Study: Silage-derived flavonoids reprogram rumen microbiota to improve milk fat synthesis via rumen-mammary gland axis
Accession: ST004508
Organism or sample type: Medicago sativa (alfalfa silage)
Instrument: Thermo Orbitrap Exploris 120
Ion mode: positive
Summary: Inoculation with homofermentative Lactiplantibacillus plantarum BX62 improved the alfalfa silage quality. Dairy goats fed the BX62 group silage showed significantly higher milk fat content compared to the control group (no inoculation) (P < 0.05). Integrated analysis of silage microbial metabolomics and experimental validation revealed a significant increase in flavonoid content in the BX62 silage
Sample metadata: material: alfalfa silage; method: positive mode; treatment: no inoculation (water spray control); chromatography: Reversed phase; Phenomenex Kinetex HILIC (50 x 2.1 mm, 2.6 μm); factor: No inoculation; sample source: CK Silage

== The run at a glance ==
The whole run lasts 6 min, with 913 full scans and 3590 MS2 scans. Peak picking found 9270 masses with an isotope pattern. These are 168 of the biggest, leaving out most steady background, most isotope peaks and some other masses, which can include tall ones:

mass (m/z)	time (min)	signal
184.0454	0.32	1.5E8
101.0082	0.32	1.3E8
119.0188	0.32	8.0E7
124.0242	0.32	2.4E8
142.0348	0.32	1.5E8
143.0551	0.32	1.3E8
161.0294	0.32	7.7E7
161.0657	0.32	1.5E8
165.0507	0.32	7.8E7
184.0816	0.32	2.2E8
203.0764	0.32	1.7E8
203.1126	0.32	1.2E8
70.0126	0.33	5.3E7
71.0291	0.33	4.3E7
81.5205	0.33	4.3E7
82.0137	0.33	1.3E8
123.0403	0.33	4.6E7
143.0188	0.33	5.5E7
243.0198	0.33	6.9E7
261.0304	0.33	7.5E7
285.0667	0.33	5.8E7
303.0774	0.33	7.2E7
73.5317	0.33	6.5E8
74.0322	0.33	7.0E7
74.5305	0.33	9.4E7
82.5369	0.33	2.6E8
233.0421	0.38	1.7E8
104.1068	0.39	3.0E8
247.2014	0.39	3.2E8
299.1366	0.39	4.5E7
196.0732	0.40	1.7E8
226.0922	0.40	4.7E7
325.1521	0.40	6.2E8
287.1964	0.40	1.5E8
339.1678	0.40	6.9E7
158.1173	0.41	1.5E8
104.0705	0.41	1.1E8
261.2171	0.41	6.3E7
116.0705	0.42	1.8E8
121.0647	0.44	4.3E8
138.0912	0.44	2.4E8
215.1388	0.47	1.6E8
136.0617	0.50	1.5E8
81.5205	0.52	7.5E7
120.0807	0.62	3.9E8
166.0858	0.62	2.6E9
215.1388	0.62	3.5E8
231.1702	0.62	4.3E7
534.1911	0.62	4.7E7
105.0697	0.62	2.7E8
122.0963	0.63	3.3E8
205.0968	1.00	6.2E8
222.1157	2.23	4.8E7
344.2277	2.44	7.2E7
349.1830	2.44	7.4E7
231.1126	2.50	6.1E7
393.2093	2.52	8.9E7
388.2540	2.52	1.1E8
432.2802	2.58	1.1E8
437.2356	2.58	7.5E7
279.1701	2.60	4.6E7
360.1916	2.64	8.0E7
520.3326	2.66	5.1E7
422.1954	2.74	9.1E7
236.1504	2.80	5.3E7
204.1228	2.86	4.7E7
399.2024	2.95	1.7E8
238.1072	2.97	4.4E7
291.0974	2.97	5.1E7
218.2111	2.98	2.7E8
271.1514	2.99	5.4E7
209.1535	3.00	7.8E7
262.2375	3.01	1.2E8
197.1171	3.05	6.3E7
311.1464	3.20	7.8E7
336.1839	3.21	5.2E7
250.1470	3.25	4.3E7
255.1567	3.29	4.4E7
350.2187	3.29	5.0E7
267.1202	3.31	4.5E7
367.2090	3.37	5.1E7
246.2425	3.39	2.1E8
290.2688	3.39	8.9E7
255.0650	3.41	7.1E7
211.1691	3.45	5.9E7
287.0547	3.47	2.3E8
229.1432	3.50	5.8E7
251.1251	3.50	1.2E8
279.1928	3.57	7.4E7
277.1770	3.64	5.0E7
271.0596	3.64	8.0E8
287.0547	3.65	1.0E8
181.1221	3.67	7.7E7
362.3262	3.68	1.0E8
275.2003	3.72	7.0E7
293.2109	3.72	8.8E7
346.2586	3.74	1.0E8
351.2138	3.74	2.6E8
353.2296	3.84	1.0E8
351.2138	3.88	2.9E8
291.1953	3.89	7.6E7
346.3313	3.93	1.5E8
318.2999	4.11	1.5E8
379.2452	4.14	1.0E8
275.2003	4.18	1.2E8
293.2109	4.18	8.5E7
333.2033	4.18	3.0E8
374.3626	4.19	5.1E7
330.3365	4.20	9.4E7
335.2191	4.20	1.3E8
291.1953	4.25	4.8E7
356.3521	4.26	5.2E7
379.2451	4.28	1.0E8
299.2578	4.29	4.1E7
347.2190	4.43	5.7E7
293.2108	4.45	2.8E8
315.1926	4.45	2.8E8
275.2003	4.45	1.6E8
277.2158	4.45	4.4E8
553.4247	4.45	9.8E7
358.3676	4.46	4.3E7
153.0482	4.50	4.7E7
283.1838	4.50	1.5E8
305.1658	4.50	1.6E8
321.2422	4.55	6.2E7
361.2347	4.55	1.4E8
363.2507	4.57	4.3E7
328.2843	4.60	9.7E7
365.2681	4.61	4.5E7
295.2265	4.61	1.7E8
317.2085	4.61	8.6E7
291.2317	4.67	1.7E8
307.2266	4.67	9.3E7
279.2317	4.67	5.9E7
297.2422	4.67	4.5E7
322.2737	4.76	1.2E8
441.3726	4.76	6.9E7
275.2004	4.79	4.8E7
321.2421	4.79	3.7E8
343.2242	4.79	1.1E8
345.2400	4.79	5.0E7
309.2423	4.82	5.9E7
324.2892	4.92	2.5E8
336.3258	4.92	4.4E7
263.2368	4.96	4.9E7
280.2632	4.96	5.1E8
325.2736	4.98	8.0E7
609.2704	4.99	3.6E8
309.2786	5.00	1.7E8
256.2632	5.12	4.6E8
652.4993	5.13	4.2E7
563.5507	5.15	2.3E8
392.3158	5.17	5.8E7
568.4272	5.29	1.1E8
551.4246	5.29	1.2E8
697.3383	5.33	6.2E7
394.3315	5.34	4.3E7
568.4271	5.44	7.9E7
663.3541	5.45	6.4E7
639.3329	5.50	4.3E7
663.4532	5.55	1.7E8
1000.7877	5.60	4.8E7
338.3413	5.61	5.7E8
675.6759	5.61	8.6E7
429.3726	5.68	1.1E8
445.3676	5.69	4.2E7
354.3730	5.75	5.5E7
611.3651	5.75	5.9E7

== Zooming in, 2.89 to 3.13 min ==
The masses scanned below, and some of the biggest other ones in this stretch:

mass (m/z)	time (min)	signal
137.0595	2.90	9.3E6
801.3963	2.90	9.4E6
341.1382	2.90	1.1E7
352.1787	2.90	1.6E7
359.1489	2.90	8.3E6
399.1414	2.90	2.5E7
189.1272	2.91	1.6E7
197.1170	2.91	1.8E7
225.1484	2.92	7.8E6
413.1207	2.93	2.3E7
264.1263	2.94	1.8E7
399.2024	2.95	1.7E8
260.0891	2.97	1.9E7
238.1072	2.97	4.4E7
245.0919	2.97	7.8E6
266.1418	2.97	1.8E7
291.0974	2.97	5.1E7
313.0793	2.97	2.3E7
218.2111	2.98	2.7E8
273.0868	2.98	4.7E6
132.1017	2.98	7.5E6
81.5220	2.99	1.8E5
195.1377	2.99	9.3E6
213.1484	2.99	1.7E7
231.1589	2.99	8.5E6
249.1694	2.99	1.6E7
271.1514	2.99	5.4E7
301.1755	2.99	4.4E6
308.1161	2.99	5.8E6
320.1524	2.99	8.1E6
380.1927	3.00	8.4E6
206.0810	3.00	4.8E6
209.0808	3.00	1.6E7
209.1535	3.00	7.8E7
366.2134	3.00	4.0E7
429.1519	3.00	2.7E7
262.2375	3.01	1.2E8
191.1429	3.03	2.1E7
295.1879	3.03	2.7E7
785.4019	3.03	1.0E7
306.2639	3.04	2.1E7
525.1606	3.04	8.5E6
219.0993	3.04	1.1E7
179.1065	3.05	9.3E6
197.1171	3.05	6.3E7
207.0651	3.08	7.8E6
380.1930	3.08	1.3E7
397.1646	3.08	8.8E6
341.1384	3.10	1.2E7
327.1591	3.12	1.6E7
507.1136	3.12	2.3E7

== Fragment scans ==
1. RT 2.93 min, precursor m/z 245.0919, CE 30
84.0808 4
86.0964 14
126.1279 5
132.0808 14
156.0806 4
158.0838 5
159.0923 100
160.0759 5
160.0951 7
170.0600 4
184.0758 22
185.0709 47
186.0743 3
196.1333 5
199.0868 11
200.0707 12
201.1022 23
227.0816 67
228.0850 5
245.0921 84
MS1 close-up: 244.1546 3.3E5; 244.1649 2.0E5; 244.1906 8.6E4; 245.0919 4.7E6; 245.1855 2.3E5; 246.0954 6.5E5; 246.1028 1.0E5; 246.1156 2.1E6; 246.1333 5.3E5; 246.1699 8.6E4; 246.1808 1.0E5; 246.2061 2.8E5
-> Composition C13H13N2O3+; not identified further. May be an in-source fragment.
Fragment ions: m/z 132.0808 C9H10N+; m/z 159.0923 C10H11N2+ (loss of C3H2O3); m/z 160.0759 C10H10NO+ (loss of C3H3NO2); m/z 170.0600 C11H8NO+ (loss of C2H5NO2); m/z 184.0758 C12H10NO+ (loss of CH3NO2); m/z 185.0709 C11H9N2O+ (loss of C2H4O2); m/z 199.0868 C12H11N2O+ (loss of CH2O2); m/z 200.0707 C12H10NO2+ (loss of CH3NO); m/z 201.1022 C12H13N2O+ (loss of CO2); m/z 227.0816 C13H11N2O2+ (loss of H2O); m/z 245.0921 C13H13N2O3+ (precursor)

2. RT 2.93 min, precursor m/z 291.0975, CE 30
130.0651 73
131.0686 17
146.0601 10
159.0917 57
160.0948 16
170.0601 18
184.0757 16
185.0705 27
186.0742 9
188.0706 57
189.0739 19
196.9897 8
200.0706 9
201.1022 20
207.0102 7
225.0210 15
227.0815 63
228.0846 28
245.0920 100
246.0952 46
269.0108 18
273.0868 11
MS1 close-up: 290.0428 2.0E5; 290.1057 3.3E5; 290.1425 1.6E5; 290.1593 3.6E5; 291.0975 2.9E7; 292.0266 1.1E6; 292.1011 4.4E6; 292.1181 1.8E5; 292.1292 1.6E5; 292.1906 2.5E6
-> Composition C14H15N2O5+; not identified further. Class: Carboxylic acids and derivatives.
Fragment ions: m/z 130.0651 C9H8N+; m/z 146.0601 C9H8NO+; m/z 159.0917 C10H11N2+; m/z 170.0601 C11H8NO+; m/z 184.0757 C12H10NO+; m/z 185.0705 C11H9N2O+; m/z 188.0706 C11H10NO2+; m/z 200.0706 C12H10NO2+ (loss of C2H5NO3); m/z 201.1022 C12H13N2O+ (loss of C2H2O4); m/z 227.0815 C13H11N2O2+ (loss of CH2O2 + H2O); m/z 245.0920 C13H13N2O3+ (loss of CH2O2); m/z 273.0868 C14H13N2O4+ (loss of H2O)

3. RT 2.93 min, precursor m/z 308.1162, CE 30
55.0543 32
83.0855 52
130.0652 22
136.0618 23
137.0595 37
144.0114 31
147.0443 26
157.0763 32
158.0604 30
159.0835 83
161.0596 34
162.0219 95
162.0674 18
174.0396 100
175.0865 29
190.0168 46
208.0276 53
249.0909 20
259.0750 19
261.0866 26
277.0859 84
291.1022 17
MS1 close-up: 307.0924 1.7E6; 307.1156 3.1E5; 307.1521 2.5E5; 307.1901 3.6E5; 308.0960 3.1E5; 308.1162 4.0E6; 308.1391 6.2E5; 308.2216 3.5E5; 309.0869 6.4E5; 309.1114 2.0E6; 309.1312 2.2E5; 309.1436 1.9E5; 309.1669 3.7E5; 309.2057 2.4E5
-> Small ions: 174.0396 C6H8NO5+, 157.0763 C10H9N2+, 136.0618 C5H6N5+, 130.0652 C9H8N+, 83.0855 C6H11+, 55.0543 C4H7+. Possible markers: 136.0618 (protonated adenine), 130.0652 (indole methylene). Formula: undetermined. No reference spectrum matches.

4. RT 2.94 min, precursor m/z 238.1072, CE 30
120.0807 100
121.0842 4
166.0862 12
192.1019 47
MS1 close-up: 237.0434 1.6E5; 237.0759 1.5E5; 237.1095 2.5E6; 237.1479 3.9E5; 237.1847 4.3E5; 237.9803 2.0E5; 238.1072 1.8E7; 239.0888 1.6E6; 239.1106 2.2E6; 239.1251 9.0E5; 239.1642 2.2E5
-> [M+H]+ of C12H15NO4; best candidate, uncertain: N-lactoyl-phenylalanine, CC(O)C(=O)NC(Cc1ccccc1)C(=O)O.
Fragment ions: m/z 120.0807 C8H10N+; m/z 166.0862 C9H12NO2+ (loss of C3H4O2); m/z 192.1019 C11H14NO2+ (loss of CH2O2)
Candidates for C12H15NO4 [M+H]+, with the chance of each: N-lactoyl-phenylalanine, CC(O)C(=O)NC(Cc1ccccc1)C(=O)O: 0.61; 3-hydroxypropionyl phenylalanine, O=C(CCO)NC(Cc1ccccc1)C(=O)O: 0.07; not listed: 0.32

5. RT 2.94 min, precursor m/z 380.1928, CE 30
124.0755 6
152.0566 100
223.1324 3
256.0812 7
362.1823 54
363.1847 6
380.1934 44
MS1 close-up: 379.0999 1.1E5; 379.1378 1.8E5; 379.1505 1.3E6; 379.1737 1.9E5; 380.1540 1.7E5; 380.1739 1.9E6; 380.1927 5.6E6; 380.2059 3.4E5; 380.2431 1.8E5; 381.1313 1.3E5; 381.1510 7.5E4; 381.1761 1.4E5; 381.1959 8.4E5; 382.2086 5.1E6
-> Tentative composition C17H26N5O5+.
Fragment ions: m/z 124.0755 C7H10NO+; m/z 152.0566 C5H6N5O+; m/z 362.1823 C17H24N5O4+ (loss of H2O); m/z 380.1934 C17H26N5O5+ (precursor)

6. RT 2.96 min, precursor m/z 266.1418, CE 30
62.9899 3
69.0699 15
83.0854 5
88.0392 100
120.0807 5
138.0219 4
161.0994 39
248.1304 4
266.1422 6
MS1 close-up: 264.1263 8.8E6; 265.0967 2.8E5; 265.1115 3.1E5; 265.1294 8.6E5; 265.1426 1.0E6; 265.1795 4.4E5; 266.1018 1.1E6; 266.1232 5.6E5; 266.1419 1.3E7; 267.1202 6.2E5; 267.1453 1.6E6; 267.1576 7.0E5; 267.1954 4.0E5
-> Likely formula C11H23NO4S ([M+H]+, ion C11H24NO4S+). Class: Carboxylic acids and derivatives.
Fragment ions: m/z 69.0699 C5H9+; m/z 83.0854 C6H11+; m/z 88.0392 C3H6NO2+; m/z 120.0807 C8H10N+; m/z 138.0219 C3H8NO3S+; m/z 161.0994 C8H17OS+; m/z 266.1422 C11H24NO4S+ (precursor)

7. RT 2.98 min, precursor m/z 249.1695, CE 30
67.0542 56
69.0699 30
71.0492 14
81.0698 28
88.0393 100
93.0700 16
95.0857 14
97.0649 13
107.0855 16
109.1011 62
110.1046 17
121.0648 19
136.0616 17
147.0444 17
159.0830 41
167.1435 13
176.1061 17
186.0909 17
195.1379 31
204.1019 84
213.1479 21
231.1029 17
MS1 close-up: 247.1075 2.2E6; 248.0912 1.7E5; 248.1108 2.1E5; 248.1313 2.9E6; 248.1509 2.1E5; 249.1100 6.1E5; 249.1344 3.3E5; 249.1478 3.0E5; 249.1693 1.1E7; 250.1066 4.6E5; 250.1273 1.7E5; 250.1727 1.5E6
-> Mass differences fit 2 H2O to 213.1479, 3 H2O to 195.1379. Small ions: 71.0492 C4H7O+, 69.0699 C5H9+. Formula: undetermined. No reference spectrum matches.

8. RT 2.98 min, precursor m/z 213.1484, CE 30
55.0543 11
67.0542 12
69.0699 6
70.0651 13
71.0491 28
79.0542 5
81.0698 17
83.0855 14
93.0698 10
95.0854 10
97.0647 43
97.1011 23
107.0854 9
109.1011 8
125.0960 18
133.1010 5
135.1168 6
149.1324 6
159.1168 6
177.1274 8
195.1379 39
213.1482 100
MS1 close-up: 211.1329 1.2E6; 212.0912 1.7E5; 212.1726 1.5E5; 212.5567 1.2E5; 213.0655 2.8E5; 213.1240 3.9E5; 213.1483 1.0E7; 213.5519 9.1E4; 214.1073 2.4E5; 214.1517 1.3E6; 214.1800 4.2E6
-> Mass differences fit H2O to 195.1379, 2 H2O to 177.1274, 3 H2O to 159.1168, CH2O2 + H2O to 149.1324. Small ions: 149.1324 C11H17+, 135.1168 C10H15+, 125.0960 C8H13O+, 109.1011 C8H13+, 107.0854 C8H11+, 97.1011 C7H13+, 97.0647 C6H9O+, 95.0854 C7H11+, 93.0698 C7H9+, 83.0855 C6H11+, 81.0698 C6H9+, 79.0542 C6H7+, 71.0491 C4H7O+, 69.0699 C5H9+, 67.0542 C5H7+, 55.0543 C4H7+. Formula: undetermined. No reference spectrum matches.

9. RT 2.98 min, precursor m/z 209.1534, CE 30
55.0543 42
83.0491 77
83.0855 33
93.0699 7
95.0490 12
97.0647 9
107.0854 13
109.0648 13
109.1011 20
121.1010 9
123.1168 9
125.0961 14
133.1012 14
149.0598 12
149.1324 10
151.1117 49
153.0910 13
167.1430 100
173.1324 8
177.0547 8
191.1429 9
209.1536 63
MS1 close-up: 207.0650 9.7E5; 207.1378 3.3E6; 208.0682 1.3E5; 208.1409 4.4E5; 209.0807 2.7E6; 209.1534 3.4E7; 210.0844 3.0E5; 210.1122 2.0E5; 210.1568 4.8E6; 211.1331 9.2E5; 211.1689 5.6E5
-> Composition C13H21O2+; not identified further.
Fragment ions: m/z 55.0543 C4H7+; m/z 83.0491 C5H7O+; m/z 83.0855 C6H11+; m/z 93.0699 C7H9+; m/z 95.0490 C6H7O+; m/z 97.0647 C6H9O+; m/z 107.0854 C8H11+; m/z 109.0648 C7H9O+; m/z 109.1011 C8H13+; m/z 121.1010 C9H13+ (loss of C4H8O2); m/z 123.1168 C9H15+ (loss of C4H6O2); m/z 125.0961 C8H13O+ (loss of C5H8O); m/z 133.1012 C10H13+ (loss of C3H8O2); m/z 149.1324 C11H17+ (loss of C2H4O2); m/z 151.1117 C10H15O+ (loss of C3H6O); m/z 153.0910 C9H13O2+ (loss of C4H8); m/z 167.1430 C11H19O+ (loss of C2H2O); m/z 173.1324 C13H17+ (loss of 2 H2O); m/z 191.1429 C13H19O+ (loss of H2O); m/z 209.1536 C13H21O2+ (precursor)

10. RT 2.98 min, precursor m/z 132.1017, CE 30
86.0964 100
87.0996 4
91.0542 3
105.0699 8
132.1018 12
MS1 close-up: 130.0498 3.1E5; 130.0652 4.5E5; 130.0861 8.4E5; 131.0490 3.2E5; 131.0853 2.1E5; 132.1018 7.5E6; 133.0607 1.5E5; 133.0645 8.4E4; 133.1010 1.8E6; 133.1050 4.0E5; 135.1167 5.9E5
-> Tentatively Leucine, CC(C)CC(N)C(=O)O or a related isomer (C6H13NO2, [M+H]+).
Fragment ions: m/z 86.0964 C5H12N+ (loss of CH2O2); m/z 132.1018 C6H14NO2+ (precursor)

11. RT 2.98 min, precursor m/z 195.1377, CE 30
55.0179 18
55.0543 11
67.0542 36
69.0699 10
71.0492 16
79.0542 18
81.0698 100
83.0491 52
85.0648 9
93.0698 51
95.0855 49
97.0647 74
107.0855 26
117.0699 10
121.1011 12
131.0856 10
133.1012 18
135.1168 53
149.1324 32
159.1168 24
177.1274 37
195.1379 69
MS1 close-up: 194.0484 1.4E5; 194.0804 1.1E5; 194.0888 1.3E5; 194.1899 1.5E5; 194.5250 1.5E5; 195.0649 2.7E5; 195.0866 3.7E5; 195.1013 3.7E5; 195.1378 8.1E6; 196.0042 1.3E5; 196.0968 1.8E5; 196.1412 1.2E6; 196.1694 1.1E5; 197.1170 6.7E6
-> Composition C12H19O2+; not identified further.
Fragment ions: m/z 55.0179 C3H3O+; m/z 55.0543 C4H7+; m/z 67.0542 C5H7+; m/z 69.0699 C5H9+; m/z 71.0492 C4H7O+; m/z 79.0542 C6H7+; m/z 81.0698 C6H9+; m/z 83.0491 C5H7O+; m/z 85.0648 C5H9O+; m/z 93.0698 C7H9+; m/z 95.0855 C7H11+; m/z 97.0647 C6H9O+ (loss of C6H10O); m/z 107.0855 C8H11+ (loss of C4H8O2); m/z 117.0699 C9H9+; m/z 121.1011 C9H13+ (loss of C3H6O2); m/z 131.0856 C10H11+; m/z 133.1012 C10H13+ (loss of C2H6O2); m/z 135.1168 C10H15+ (loss of C2H4O2); m/z 149.1324 C11H17+ (loss of CH2O2); m/z 159.1168 C12H15+ (loss of 2 H2O); m/z 177.1274 C12H17O+ (loss of H2O); m/z 195.1379 C12H19O2+ (precursor)

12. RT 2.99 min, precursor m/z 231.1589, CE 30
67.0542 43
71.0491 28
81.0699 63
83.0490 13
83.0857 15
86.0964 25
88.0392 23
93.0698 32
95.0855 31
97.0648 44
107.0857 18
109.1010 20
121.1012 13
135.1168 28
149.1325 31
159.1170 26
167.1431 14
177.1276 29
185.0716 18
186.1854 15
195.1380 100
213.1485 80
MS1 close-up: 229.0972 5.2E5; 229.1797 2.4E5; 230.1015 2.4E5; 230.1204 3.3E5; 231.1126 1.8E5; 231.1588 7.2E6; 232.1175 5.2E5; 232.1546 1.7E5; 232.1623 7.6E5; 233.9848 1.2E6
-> Mass differences fit H2O to 213.1485, 2 H2O to 195.1380, 3 H2O to 177.1276, CH2O2 + H2O to 167.1431. Small ions: 167.1431 C11H19O+, 109.1010 C8H13+, 97.0648 C6H9O+, 95.0855 C7H11+, 86.0964 C5H12N+, 83.0857 C6H11+, 83.0490 C5H7O+, 81.0699 C6H9+, 71.0491 C4H7O+, 67.0542 C5H7+. Possible markers: 86.0964 (leucine or isoleucine immonium). Formula: undetermined. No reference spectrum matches.

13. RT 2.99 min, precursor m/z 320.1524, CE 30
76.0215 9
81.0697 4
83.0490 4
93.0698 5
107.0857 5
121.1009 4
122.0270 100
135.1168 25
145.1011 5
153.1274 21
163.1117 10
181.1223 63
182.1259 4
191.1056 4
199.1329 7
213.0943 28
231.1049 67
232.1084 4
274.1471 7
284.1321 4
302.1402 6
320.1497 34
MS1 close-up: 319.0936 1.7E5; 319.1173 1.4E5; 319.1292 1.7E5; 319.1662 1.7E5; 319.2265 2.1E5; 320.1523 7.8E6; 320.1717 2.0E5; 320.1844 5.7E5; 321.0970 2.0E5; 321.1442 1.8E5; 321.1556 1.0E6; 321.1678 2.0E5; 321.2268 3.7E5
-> Likely formula C14H25NO5S ([M+H]+, ion C14H26NO5S+). Class: Carboxylic acids and derivatives.
Fragment ions: m/z 76.0215 C2H6NS+; m/z 93.0698 C7H9+; m/z 107.0857 C8H11+; m/z 122.0270 C3H8NO2S+; m/z 135.1168 C10H15+; m/z 145.1011 C11H13+; m/z 153.1274 C10H17O+; m/z 163.1117 C11H15O+; m/z 181.1223 C11H17O2+; m/z 199.1329 C11H19O3+; m/z 213.0943 C11H17O2S+; m/z 231.1049 C11H19O3S+ (loss of C3H7NO2); m/z 274.1471 C13H24NO3S+ (loss of CH2O2); m/z 320.1497 C14H26NO5S+ (precursor)
Candidates for C14H25NO5S [M+H]+, with the chance of each: NC(CSC(CC=O)CCCCCCCC(=O)O)C(=O)O (in silico): 0.08; NC(CSCCC(=O)CCCCCCCC(=O)O)C(=O)O (in silico): 0.05; not listed: 0.87

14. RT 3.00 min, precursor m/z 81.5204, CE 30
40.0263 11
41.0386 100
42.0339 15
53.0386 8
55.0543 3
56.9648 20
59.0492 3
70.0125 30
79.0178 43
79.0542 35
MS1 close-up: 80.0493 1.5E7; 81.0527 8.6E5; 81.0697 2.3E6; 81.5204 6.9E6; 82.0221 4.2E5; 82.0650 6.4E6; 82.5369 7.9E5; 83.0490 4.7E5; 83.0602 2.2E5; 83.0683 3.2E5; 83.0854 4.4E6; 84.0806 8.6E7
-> Formula: undetermined. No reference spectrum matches. The spectrum may be mixed.

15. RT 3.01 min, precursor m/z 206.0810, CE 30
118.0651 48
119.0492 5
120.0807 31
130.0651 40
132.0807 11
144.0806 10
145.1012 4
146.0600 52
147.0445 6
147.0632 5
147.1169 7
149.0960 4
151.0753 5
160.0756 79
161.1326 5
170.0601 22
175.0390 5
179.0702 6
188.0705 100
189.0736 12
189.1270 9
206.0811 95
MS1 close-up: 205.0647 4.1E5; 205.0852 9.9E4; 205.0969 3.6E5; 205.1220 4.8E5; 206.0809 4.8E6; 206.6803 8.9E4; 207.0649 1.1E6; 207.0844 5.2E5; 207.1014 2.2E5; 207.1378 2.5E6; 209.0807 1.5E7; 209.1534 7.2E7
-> C11H11NO3, [M+H]+: Indolelactic acid or an isomer (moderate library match). O=C(O)C(O)Cc1c[nH]c2ccccc12. Class: Organoheterocyclic compounds > Indoles and derivatives.
Fragment ions: m/z 118.0651 C8H8N+ (loss of C3H4O3); m/z 130.0651 C9H8N+ (loss of C2H4O3); m/z 132.0807 C9H10N+ (loss of C2H2O3); m/z 144.0806 C10H10N+ (loss of CH2O3); m/z 146.0600 C9H8NO+ (loss of C2H4O2); m/z 160.0756 C10H10NO+ (loss of CH2O2); m/z 170.0601 C11H8NO+ (loss of 2 H2O); m/z 188.0705 C11H10NO2+ (loss of H2O); m/z 206.0811 C11H12NO3+ (precursor)

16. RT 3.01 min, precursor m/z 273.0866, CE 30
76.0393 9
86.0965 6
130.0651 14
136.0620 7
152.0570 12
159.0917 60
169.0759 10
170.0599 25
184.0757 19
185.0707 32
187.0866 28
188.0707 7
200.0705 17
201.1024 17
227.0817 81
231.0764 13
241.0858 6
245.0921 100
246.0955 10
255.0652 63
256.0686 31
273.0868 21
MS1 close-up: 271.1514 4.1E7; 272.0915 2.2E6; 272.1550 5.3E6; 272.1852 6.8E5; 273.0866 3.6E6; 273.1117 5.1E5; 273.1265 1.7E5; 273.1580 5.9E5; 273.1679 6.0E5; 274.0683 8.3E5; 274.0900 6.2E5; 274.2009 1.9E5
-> Appears at about the same time as scan 2, and the two masses fit one molecule, C14H14N2O5, as [M+H]+ there and [M+H-H2O]+ here. So this ion is probably C14H13N2O4+.
Fragment ions: m/z 76.0393 C2H6NO2+; m/z 130.0651 C9H8N+; m/z 159.0917 C10H11N2+; m/z 169.0759 C11H9N2+; m/z 170.0599 C11H8NO+; m/z 184.0757 C12H10NO+ (loss of C2H3NO3); m/z 185.0707 C11H9N2O+ (loss of C3H4O3); m/z 187.0866 C11H11N2O+ (loss of C3H2O3); m/z 188.0707 C11H10NO2+ (loss of C3H3NO2); m/z 200.0705 C12H10NO2+ (loss of C2H3NO2); m/z 201.1024 C12H13N2O+ (loss of C2O3); m/z 227.0817 C13H11N2O2+ (loss of CH2O2); m/z 231.0764 C12H11N2O3+ (loss of C2H2O); m/z 245.0921 C13H13N2O3+ (loss of CO); m/z 273.0868 C14H13N2O4+ (precursor)

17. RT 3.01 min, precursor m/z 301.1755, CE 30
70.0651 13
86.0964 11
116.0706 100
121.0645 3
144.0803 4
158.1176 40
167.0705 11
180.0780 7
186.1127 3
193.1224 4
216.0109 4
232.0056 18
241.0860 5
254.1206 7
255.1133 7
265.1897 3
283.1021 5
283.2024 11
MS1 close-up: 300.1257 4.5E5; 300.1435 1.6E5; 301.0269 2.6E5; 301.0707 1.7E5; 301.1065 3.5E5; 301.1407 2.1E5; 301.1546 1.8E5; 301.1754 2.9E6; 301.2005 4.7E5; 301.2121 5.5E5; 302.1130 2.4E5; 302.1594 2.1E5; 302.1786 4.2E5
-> Likely formula C14H24N2O5 ([M+H]+, ion C14H25N2O5+). Class: Carboxylic acids and derivatives.
Fragment ions: m/z 70.0651 C4H8N+; m/z 86.0964 C5H12N+; m/z 116.0706 C5H10NO2+; m/z 144.0803 C10H10N+; m/z 158.1176 C8H16NO2+; m/z 167.0705 C9H11O3+
Candidates for C14H24N2O5 [M+H]+, with the chance of each: CCC(C)C(NC(=O)C(C)O)C(=O)N1CCCC1C(=O)O (in silico): 0.14; not listed: 0.86

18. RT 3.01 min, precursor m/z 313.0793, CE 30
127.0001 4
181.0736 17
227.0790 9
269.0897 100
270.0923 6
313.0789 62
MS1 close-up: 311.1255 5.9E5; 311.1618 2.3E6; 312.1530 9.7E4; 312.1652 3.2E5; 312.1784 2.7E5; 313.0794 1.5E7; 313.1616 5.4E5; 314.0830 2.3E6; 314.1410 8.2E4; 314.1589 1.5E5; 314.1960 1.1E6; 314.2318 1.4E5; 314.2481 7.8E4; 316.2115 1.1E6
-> Comes out with scan 2, and the two masses fit one molecule, C14H14N2O5, as [M+H]+ there and [M+Na]+ here. [M+Na]+ of C14H14N2O5; best candidate, uncertain: Malonyltryptophan, O=C(O)CC(=O)NC(Cc1c[nH]c2ccccc12)C(=O)O.
Fragment ions: m/z 181.0736 C10H10N2Na+; m/z 227.0790 C11H12N2NaO2+ (loss of C3H2O3); m/z 269.0897 C13H14N2NaO3+ (loss of CO2); m/z 313.0789 C14H14N2NaO5+ (precursor)
Candidates for C14H14N2O5 [M+Na]+, with the chance of each: Malonyltryptophan, O=C(O)CC(=O)NC(Cc1c[nH]c2ccccc12)C(=O)O: 0.61; not listed: 0.39

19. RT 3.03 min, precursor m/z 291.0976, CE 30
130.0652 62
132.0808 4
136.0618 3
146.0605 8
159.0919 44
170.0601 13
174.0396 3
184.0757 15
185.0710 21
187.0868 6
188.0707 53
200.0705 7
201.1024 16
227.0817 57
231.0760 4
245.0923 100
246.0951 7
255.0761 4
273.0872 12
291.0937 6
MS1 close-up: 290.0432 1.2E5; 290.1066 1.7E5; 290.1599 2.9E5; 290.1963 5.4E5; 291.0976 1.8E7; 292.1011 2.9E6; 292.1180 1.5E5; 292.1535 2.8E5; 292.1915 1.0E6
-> Elutes with scan 18, and the two masses fit one molecule, C14H14N2O5, as [M+Na]+ there and [M+H]+ here. [M+H]+ of C14H14N2O5; best candidate, uncertain: Malonyltryptophan, O=C(O)CC(=O)NC(Cc1c[nH]c2ccccc12)C(=O)O.
Fragment ions: m/z 130.0652 C9H8N+; m/z 146.0605 C9H8NO+; m/z 159.0919 C10H11N2+; m/z 170.0601 C11H8NO+; m/z 184.0757 C12H10NO+; m/z 185.0710 C11H9N2O+; m/z 187.0868 C11H11N2O+; m/z 188.0707 C11H10NO2+; m/z 200.0705 C12H10NO2+ (loss of C2H5NO3); m/z 201.1024 C12H13N2O+ (loss of C2H2O4); m/z 227.0817 C13H11N2O2+ (loss of CH2O2 + H2O); m/z 231.0760 C12H11N2O3+ (loss of C2H4O2); m/z 245.0923 C13H13N2O3+ (loss of CH2O2); m/z 273.0872 C14H13N2O4+ (loss of H2O)
Candidates for C14H14N2O5 [M+H]+, with the chance of each: Malonyltryptophan, O=C(O)CC(=O)NC(Cc1c[nH]c2ccccc12)C(=O)O: 0.68; not listed: 0.32

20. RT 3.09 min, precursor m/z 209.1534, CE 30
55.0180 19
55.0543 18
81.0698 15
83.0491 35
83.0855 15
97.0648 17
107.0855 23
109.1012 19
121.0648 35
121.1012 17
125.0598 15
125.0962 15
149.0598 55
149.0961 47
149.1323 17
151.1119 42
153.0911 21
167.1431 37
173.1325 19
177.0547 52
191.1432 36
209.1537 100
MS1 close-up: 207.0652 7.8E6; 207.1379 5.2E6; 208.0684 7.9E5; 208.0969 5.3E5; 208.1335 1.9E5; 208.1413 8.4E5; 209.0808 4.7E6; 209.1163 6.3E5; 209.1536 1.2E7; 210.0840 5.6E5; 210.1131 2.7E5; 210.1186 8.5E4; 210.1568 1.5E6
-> Likely formula C13H20O2 ([M+H]+, ion C13H21O2+).
Fragment ions: m/z 55.0180 C3H3O+; m/z 55.0543 C4H7+; m/z 81.0698 C6H9+; m/z 83.0491 C5H7O+; m/z 83.0855 C6H11+; m/z 97.0648 C6H9O+; m/z 107.0855 C8H11+; m/z 109.1012 C8H13+; m/z 121.0648 C8H9O+ (loss of C5H12O); m/z 121.1012 C9H13+ (loss of C4H8O2); m/z 125.0598 C7H9O2+ (loss of C6H12); m/z 125.0962 C8H13O+ (loss of C5H8O); m/z 149.0961 C10H13O+ (loss of C3H8O); m/z 149.1323 C11H17+ (loss of C2H4O2); m/z 151.1119 C10H15O+ (loss of C3H6O); m/z 153.0911 C9H13O2+ (loss of C4H8); m/z 167.1431 C11H19O+ (loss of C2H2O); m/z 173.1325 C13H17+ (loss of 2 H2O); m/z 191.1432 C13H19O+ (loss of H2O); m/z 209.1537 C13H21O2+ (precursor)

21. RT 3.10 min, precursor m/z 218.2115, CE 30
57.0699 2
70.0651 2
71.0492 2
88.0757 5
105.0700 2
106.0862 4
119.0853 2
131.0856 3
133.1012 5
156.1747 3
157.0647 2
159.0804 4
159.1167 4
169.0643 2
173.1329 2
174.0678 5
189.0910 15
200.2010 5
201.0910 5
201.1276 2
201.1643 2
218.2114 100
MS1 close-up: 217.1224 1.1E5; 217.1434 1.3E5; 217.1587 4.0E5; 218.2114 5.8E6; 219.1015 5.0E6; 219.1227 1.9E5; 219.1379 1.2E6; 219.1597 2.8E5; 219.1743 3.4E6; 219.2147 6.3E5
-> Composition C12H28NO2+; not identified further. A better scan would help confirm this.

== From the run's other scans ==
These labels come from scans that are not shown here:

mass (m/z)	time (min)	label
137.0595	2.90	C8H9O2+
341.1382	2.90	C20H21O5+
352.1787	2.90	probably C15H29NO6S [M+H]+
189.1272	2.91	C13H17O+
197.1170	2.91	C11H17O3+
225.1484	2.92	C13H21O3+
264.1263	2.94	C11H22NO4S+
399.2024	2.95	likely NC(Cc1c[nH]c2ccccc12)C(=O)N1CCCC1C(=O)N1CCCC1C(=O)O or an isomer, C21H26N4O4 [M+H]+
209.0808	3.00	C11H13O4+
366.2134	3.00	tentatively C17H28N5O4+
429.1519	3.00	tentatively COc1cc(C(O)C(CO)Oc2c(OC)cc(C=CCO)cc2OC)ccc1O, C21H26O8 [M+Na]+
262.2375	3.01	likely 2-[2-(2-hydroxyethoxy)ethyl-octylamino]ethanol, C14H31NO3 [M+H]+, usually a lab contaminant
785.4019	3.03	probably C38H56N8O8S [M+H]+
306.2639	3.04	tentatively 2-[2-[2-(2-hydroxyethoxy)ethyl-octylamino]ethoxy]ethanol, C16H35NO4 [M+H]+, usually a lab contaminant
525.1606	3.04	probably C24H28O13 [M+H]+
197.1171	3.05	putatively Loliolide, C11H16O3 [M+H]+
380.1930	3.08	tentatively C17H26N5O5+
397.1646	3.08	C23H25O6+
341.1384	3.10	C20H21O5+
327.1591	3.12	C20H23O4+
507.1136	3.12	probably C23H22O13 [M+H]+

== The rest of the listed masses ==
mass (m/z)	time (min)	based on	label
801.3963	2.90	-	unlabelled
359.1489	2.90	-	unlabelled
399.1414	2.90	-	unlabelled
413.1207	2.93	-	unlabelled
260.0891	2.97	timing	probably [M+Na]+ of the molecule that gives 238.1072 (tentatively N-lactoyl-phenylalanine)
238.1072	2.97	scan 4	tentatively N-lactoyl-phenylalanine, C12H15NO4 [M+H]+
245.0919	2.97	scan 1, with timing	C13H13N2O3+, probably an in-source fragment of the molecule that gives 291.0974 (tentatively Malonyltryptophan)
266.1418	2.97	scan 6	probably C11H23NO4S [M+H]+
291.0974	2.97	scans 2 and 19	tentatively Malonyltryptophan, C14H14N2O5 [M+H]+
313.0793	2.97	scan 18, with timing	probably [M+Na]+ of the molecule that gives 291.0974 (tentatively Malonyltryptophan)
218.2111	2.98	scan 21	probably C12H28NO2+
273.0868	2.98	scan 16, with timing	probably [M+H-H2O]+ of the molecule that gives 291.0974 (tentatively Malonyltryptophan)
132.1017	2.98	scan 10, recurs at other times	tentatively Leucine or an isomer, C6H13NO2 [M+H]+ (perhaps background, or a peak's tail)
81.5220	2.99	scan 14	unlabelled
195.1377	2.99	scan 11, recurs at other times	C12H19O2+ (perhaps background, or a peak's tail)
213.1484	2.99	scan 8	unlabelled
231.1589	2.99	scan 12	unlabelled
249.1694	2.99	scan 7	unlabelled
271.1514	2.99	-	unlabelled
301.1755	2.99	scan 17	probably C14H24N2O5 [M+H]+
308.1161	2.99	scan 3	unlabelled
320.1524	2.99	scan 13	probably C14H25NO5S [M+H]+
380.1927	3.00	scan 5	tentatively C17H26N5O5+
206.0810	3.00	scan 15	tentatively Indolelactic acid or an isomer, C11H11NO3 [M+H]+
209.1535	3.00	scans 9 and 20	probably C13H20O2 [M+H]+
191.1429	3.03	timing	probably [M+H-H2O]+ of the molecule that gives 209.1535 (C13H20O2)
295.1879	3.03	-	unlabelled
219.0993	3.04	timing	probably [M+Na]+ of the molecule that gives 197.1171 (putatively Loliolide)
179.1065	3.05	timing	probably [M+H-H2O]+ of the molecule that gives 197.1171 (putatively Loliolide)
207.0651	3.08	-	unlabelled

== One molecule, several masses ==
- At 2.97 min, 4 masses probably come from one molecule, tentatively Malonyltryptophan (C14H14N2O5): 291.0974 [M+H]+, 313.0793 [M+Na]+, 273.0868 [M+H-H2O]+ and 245.0919 fragment.
- At 2.97 min, 2 masses probably come from one molecule, tentatively N-lactoyl-phenylalanine (C12H15NO4): 238.1072 [M+H]+ and 260.0891 [M+Na]+.
- At 3.00 min, 2 masses probably come from one molecule, C13H20O2: 209.1535 [M+H]+ and 191.1429 [M+H-H2O]+.
- At 3.05 min, 3 masses probably come from one molecule, putatively Loliolide (C11H16O3): 197.1171 [M+H]+, 219.0993 [M+Na]+ and 179.1065 [M+H-H2O]+.